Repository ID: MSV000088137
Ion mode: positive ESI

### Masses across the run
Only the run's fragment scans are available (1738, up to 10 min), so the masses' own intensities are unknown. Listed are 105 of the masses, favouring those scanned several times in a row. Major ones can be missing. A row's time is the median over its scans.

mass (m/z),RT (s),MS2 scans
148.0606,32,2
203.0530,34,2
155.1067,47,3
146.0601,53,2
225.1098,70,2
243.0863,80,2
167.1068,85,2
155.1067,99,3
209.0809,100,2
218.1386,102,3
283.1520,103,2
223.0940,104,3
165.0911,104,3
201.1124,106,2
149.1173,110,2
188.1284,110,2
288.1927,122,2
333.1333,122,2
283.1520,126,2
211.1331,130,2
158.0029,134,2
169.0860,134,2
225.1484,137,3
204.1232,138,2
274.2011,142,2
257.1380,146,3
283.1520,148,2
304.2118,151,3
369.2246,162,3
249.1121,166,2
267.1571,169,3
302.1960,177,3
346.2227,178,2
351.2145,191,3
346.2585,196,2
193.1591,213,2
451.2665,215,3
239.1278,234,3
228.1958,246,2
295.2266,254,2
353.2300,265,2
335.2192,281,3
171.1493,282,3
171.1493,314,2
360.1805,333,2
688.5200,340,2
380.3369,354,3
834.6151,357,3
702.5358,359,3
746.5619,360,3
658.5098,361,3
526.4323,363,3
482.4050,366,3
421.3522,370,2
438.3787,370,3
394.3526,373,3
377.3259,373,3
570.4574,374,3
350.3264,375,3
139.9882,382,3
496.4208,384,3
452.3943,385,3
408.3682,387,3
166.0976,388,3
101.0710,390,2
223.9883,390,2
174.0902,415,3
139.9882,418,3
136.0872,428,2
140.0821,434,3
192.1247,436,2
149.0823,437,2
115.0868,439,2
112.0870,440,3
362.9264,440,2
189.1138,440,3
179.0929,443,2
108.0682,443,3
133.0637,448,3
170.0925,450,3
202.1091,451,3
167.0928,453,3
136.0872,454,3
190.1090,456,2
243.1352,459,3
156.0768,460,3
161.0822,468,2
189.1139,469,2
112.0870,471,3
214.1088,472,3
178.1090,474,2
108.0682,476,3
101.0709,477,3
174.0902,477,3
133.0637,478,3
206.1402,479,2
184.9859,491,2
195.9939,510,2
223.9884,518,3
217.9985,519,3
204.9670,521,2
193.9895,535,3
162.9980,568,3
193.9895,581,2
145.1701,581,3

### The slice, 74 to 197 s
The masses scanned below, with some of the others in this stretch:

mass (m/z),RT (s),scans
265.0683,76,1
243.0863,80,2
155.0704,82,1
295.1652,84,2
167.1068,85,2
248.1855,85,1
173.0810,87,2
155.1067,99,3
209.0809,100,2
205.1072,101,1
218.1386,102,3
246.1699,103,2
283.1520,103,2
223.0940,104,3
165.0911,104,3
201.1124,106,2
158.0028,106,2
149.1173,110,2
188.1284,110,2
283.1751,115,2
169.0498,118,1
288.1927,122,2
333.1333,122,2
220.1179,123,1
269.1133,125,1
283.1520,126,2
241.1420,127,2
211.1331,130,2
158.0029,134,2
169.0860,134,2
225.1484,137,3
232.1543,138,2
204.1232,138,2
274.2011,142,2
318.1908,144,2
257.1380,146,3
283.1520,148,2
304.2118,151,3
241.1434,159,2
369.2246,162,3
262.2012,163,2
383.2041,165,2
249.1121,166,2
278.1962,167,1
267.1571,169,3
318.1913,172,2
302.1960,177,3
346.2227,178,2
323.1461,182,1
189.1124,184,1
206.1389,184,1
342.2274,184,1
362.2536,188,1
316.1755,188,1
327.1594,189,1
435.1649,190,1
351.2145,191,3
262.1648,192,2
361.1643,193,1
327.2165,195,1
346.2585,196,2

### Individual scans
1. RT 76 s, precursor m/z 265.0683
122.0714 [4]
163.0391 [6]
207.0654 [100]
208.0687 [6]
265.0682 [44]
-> The ion is C11H14NaO6+. This ion alone may not settle the call. Confidence 0.96.

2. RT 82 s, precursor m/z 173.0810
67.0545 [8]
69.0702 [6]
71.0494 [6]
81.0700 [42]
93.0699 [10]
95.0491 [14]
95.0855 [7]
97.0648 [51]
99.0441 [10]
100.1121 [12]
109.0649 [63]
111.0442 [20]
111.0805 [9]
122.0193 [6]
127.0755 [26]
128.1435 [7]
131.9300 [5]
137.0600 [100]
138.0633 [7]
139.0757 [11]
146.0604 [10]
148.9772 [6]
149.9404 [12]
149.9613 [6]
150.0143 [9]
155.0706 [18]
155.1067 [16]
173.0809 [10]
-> Fragment formulas: 137.0600 C8H9O2+, 127.0755 C7H11O2+, 111.0442 C6H7O2+, 109.0649 C7H9O+, 97.0648 C6H9O+, 81.0700 C6H9+. The ion is C8H13O4+. Confidence 1.00.

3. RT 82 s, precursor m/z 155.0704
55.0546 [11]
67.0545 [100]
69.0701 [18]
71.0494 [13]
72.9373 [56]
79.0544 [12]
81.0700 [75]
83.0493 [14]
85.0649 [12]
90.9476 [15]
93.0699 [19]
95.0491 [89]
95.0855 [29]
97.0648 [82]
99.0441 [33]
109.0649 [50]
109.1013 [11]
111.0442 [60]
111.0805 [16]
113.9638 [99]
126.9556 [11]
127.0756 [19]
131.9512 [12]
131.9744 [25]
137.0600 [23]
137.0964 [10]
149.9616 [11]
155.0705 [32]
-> Peaks explained: 97.0648 C6H9O+, 95.0491 C6H7O+, 67.0545 C5H7+. The ion is C8H11O3+. Confidence 1.00.

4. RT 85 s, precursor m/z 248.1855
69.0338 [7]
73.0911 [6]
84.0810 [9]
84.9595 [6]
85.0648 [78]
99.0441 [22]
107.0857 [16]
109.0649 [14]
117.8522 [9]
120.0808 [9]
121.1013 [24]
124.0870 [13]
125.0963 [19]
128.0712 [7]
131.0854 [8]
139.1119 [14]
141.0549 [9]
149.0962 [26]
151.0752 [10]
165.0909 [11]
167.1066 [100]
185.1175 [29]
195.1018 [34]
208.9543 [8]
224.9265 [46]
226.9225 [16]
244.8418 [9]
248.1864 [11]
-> Ion C12H26NO4+, likely [M+NH4]+ of C12H22O4; structure open. Confidence 0.93.

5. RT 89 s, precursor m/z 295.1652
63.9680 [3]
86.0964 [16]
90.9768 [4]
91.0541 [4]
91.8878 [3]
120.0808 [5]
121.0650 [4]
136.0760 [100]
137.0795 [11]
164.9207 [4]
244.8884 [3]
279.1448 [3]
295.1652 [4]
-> [M+H]+ of C15H22N2O4: H-Tyr-Leu-OH, CC(C)CC(NC(=O)C(N)Cc1ccc(O)cc1)C(=O)O, or an isomer much like it. Confidence 0.91.
Structure candidates for C15H22N2O4 [M+H]+, most likely first: H-Tyr-Leu-OH, CC(C)CC(NC(=O)C(N)Cc1ccc(O)cc1)C(=O)O, p=0.33; H-Tyr-Ile-OH, CCC(C)C(NC(=O)C(N)Cc1ccc(O)cc1)C(=O)O, p=0.09; other, p=0.58

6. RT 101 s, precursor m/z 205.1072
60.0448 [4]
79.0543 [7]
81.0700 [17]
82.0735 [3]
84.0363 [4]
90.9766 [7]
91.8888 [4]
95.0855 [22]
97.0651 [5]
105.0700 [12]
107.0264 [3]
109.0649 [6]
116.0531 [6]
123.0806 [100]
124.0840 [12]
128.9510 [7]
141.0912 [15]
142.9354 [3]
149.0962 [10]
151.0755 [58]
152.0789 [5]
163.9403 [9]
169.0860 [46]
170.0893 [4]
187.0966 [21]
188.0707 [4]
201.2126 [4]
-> Fragment formulas: 169.0860 C9H13O3+, 151.0755 C9H11O2+, 123.0806 C8H11O+, 95.0855 C7H11+. Ion C9H17O5+, likely [M+H]+ of C9H16O5; structure open. Confidence 0.95.

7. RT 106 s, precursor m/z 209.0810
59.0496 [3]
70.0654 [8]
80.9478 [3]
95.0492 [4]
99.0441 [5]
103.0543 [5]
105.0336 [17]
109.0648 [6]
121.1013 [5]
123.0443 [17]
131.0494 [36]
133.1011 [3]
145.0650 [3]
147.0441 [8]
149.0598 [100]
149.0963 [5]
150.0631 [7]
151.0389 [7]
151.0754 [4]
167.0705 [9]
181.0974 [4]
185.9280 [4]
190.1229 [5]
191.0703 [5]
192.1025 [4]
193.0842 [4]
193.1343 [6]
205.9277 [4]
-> The ion is C11H13O4+. Confidence 1.00.

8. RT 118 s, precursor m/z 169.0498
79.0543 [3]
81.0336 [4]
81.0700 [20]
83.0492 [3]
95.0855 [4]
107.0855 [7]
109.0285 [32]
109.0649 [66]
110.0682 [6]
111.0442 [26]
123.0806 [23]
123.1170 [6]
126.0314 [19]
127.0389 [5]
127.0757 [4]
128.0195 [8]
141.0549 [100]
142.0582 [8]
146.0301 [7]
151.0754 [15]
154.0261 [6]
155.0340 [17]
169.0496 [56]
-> Fragment formulas: 141.0549 C7H9O3+, 109.0285 C6H5O2+. Ion C8H9O4+, likely [M+H]+ of C8H8O4; structure open. Confidence 0.95.
Structure candidates for C8H8O4 [M+H]+, most likely first: 2,6-Dimethoxyquinone, COC1=CC(=O)C=C(OC)C1=O, p=0.18; 2,5-Dimethoxy-1,4-benzoquinone, COC1=CC(=O)C(OC)=CC1=O, p=0.14; 4,5-dimethoxycyclohexa-3,5-diene-1,2-dione, COC1=CC(=O)C(=O)C=C1OC, p=0.05; 3,5-dimethoxycyclohexa-3,5-diene-1,2-dione, COC1=CC(=O)C(=O)C(OC)=C1, p=0.04; other, p=0.59

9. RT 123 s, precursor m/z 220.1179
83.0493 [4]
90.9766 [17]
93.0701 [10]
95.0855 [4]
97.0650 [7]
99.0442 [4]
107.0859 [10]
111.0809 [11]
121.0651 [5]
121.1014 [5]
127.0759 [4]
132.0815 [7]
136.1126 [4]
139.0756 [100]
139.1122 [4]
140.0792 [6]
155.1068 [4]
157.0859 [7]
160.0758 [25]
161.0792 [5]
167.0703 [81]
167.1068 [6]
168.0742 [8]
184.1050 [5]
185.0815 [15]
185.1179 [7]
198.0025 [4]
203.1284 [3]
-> Assigned ions: 167.0703 C9H11O3+, 139.0756 C8H11O2+. Ion C9H18NO5+, likely [M+NH4]+ of C9H14O5; structure open. Confidence 0.95.
Structure candidates for C9H14O5 [M+NH4]+, most likely first: 4-oxononanedioic acid, O=C(O)CCCCC(=O)CCC(=O)O, p=0.10; 5-oxononanedioic acid, O=C(O)CCCC(=O)CCCC(=O)O, p=0.05; other, p=0.85

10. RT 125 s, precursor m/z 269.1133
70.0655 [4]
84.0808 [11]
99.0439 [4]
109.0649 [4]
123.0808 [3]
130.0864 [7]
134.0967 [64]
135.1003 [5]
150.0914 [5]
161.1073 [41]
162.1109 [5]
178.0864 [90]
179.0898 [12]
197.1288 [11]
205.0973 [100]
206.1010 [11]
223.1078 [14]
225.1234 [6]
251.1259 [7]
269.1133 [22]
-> Ion C12H17N2O5+, likely [M+H]+ of C12H16N2O5; structure open. Confidence 0.98.
Structure candidates for C12H16N2O5 [M+H]+, most likely first: NC(CCCCn1c(C=O)ccc1C(=O)O)C(=O)O (in silico), p=0.18; other, p=0.82

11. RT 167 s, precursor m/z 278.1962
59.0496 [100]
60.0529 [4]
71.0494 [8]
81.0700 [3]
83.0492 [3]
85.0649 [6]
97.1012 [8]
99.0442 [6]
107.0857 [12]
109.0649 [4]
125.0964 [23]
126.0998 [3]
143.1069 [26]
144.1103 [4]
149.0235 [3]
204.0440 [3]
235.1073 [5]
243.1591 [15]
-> Ion C13H28NO5+, likely [M+NH4]+ of C13H24O5; structure open. Confidence 0.98.

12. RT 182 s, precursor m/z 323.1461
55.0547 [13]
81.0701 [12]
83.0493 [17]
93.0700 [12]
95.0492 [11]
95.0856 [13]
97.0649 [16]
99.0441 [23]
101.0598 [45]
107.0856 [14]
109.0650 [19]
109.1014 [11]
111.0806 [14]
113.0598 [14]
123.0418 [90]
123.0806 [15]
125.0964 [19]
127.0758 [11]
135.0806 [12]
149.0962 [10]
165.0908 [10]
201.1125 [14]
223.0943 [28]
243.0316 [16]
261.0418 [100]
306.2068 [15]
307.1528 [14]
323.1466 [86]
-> Ion formula probably C15H24NaO6+. This ion alone may not settle the call. Confidence 0.72.

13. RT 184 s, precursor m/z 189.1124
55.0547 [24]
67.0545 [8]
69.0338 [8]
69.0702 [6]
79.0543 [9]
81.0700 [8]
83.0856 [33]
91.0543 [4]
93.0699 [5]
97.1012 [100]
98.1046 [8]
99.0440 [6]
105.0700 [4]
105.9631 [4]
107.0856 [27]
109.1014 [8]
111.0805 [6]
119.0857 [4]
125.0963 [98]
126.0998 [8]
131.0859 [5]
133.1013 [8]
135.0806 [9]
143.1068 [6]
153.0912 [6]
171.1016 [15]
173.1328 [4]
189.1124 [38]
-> Fragments: 125.0963 C8H13O+, 97.1012 C7H13+. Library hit: Azelaic acid; C9H16O4; [M+H]+; O=C(O)CCCCCCCC(=O)O. Shorthand FA 9:1;O2.

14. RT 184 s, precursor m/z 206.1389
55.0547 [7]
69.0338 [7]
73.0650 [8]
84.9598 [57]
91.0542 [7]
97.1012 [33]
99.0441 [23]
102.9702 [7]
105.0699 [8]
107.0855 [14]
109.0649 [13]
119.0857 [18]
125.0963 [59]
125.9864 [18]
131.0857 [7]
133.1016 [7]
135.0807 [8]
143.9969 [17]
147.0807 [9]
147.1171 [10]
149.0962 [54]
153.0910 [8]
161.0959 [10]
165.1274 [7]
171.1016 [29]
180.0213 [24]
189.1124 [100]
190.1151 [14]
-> Comes out with scan 13, and the two masses fit one molecule, C9H16O4, as [M+H]+ there and [M+NH4]+ here. So this ion is probably C9H20NO4+.
Structure candidates for C9H16O4 [M+NH4]+, most likely first: Azelaic acid, O=C(O)CCCCCCCC(=O)O, p=0.23; other, p=0.77

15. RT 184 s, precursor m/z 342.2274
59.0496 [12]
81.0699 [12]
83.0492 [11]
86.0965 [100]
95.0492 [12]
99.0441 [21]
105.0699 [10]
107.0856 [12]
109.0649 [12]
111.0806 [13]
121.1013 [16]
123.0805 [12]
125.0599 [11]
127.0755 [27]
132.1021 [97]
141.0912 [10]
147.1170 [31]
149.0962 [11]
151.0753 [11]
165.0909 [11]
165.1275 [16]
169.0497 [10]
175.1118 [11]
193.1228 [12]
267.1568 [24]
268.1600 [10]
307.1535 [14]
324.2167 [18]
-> Assigned ions: 132.1021 C6H14NO2+, 86.0965 C5H12N+. Ion C18H32NO5+, likely [M+H]+ of C18H31NO5; structure open. Confidence 0.95.

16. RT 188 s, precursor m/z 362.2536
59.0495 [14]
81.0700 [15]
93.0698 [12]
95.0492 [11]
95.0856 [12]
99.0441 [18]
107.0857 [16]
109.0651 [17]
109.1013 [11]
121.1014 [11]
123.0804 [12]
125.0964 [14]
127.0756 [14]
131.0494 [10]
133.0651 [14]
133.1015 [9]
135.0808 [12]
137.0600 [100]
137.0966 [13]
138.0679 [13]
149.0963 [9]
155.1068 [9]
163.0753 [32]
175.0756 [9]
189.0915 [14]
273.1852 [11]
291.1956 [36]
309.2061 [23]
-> Fragments: 309.2061 C18H29O4+, 291.1956 C18H27O3+, 163.0753 C10H11O2+, 137.0600 C8H9O2+, 109.0651 C7H9O+, 99.0441 C5H7O2+. Ion C18H36NO6+, likely [M+NH4]+ of C18H32O6; structure open. Confidence 0.95.
Structure candidates for C18H32O6 [M+NH4]+, most likely first: delta14-9-PhytoF, CCC(O)C=CC(O)C1CC(O)C(CCCCCCCC(=O)O)O1, p=0.10; delta14-10-PhytoF, CCC(O)C=CC1OC(C(O)CCCCCCCC(=O)O)CC1O, p=0.09; other, p=0.81

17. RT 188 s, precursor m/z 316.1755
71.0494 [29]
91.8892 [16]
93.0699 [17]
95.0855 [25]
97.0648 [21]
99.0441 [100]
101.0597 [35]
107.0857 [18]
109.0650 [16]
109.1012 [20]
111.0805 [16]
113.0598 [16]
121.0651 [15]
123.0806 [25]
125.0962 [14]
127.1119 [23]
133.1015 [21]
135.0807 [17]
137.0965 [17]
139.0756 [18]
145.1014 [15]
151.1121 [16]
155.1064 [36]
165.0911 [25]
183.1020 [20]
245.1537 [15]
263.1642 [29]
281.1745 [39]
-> Assigned product ions: 165.0911 C10H13O2+, 155.1064 C9H15O2+, 123.0806 C8H11O+, 101.0597 C5H9O2+, 99.0441 C5H7O2+, 71.0494 C4H7O+. Ion C15H26NO6+, likely [M+NH4]+ of C15H22O6; structure open. Confidence 0.93.

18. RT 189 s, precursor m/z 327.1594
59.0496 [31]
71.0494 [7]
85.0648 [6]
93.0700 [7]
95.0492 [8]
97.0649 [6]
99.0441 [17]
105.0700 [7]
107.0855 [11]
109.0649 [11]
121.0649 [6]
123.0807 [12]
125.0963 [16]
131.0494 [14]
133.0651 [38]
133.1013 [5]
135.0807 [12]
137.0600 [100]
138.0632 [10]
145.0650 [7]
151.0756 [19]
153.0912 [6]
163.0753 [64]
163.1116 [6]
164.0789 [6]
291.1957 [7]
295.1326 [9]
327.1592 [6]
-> Assigned product ions: 163.0753 C10H11O2+, 137.0600 C8H9O2+, 133.0651 C9H9O+, 59.0496 C3H7O+. The ion is C20H23O4+. Confidence 1.00.

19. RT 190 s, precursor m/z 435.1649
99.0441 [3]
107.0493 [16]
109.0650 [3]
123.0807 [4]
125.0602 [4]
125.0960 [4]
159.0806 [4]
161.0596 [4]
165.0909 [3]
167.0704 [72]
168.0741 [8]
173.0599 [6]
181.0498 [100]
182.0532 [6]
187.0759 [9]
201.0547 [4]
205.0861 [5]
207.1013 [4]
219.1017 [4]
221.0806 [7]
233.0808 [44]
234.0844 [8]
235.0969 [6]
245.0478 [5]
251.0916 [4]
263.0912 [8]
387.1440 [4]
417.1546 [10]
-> Assigned product ions: 233.0808 C13H13O4+, 181.0498 C9H9O4+, 167.0704 C9H11O3+. Ion C22H27O9+, likely [M+H]+ of C22H26O9; structure open. Confidence 0.96.
Structure candidates for C22H26O9 [M+H]+, most likely first: Ciwujiatone, COc1cc(C(=O)C2COC(c3cc(OC)c(O)c(OC)c3)C2CO)cc(OC)c1O, p=0.45; COc1cc(C2OCC3C2COC3(O)c2cc(OC)c(O)c(OC)c2)cc(OC)c1O (in silico), p=0.03; other, p=0.52

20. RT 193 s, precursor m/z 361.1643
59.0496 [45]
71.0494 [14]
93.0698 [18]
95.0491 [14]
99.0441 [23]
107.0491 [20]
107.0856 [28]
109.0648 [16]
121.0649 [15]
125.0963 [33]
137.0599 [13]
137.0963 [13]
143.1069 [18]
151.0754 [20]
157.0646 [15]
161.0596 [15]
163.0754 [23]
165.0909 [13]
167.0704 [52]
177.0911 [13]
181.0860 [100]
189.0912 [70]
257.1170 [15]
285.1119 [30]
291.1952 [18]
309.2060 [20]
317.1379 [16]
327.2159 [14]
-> Assigned ions: 189.0912 C12H13O2+, 181.0860 C10H13O3+, 167.0704 C9H11O3+, 59.0496 C3H7O+. The ion is C20H25O6+. Confidence 1.00.

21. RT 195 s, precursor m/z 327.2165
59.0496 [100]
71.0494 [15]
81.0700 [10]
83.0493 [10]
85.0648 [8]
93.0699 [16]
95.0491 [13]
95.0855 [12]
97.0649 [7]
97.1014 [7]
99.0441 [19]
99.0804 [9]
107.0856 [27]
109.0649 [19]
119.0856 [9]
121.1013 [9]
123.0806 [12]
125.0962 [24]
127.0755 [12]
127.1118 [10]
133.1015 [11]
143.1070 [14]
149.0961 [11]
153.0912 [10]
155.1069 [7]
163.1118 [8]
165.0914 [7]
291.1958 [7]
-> Fragments: 107.0856 C8H11+, 59.0496 C3H7O+. The ion is C18H31O5+. Confidence 0.96.

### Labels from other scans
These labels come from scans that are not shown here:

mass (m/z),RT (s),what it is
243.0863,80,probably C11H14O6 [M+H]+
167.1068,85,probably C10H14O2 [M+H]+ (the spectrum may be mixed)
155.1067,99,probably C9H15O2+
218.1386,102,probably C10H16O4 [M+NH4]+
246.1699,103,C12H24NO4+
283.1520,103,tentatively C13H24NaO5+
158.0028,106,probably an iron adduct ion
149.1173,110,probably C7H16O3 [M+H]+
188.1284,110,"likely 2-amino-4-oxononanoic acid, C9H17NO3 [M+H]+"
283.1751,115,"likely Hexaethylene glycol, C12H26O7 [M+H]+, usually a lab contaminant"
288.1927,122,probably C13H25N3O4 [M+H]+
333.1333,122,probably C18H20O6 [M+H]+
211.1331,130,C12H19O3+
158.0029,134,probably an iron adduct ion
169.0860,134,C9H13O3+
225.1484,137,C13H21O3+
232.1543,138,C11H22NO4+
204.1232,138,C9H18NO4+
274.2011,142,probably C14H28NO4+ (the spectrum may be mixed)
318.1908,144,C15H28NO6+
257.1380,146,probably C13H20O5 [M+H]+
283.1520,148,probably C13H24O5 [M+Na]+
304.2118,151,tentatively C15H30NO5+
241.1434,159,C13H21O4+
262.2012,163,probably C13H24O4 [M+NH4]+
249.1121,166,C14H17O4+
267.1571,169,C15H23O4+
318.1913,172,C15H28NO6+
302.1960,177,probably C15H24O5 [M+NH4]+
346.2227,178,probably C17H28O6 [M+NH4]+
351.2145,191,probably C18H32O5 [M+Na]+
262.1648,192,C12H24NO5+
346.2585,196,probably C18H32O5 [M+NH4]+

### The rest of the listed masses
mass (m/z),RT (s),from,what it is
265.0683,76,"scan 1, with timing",probably [M+Na]+ of the molecule that gives 243.0863 (C11H14O6)
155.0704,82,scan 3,C8H11O3+
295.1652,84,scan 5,"H-Tyr-Leu-OH or an isomer, C15H22N2O4 [M+H]+"
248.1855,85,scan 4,probably C12H22O4 [M+NH4]+
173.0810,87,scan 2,C8H13O4+
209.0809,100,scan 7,C11H13O4+
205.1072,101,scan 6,probably C9H16O5 [M+H]+
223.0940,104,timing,probably [M+Na]+ of the molecule that gives 218.1386 (C10H16O4)
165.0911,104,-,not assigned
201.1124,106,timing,probably [M+H]+ of the molecule that gives 218.1386 (C10H16O4)
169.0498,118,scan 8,probably C8H8O4 [M+H]+
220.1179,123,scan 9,probably C9H14O5 [M+NH4]+
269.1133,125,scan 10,probably C12H16N2O5 [M+H]+
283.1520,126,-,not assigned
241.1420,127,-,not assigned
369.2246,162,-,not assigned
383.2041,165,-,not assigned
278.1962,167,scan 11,probably C13H24O5 [M+NH4]+
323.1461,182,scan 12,tentatively C15H24NaO6+
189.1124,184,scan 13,"putatively Azelaic acid, C9H16O4 [M+H]+"
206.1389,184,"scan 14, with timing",probably [M+NH4]+ of the molecule that gives 189.1124 (putatively Azelaic acid)
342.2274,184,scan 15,probably C18H31NO5 [M+H]+
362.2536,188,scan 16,probably C18H32O6 [M+NH4]+
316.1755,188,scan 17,probably C15H22O6 [M+NH4]+
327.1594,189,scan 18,C20H23O4+
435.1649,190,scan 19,probably C22H26O9 [M+H]+
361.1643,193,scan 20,C20H25O6+
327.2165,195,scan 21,C18H31O5+

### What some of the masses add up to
- At 80 s, 2 masses probably come from one molecule, C11H14O6: 243.0863 [M+H]+ and 265.0683 [M+Na]+.
- At 102 s, 3 masses probably come from one molecule, C10H16O4: 218.1386 [M+NH4]+, 201.1124 [M+H]+ and 223.0940 [M+Na]+.
- At 184 s, 2 masses probably come from one molecule, putatively Azelaic acid (C9H16O4): 189.1124 [M+H]+ and 206.1389 [M+NH4]+.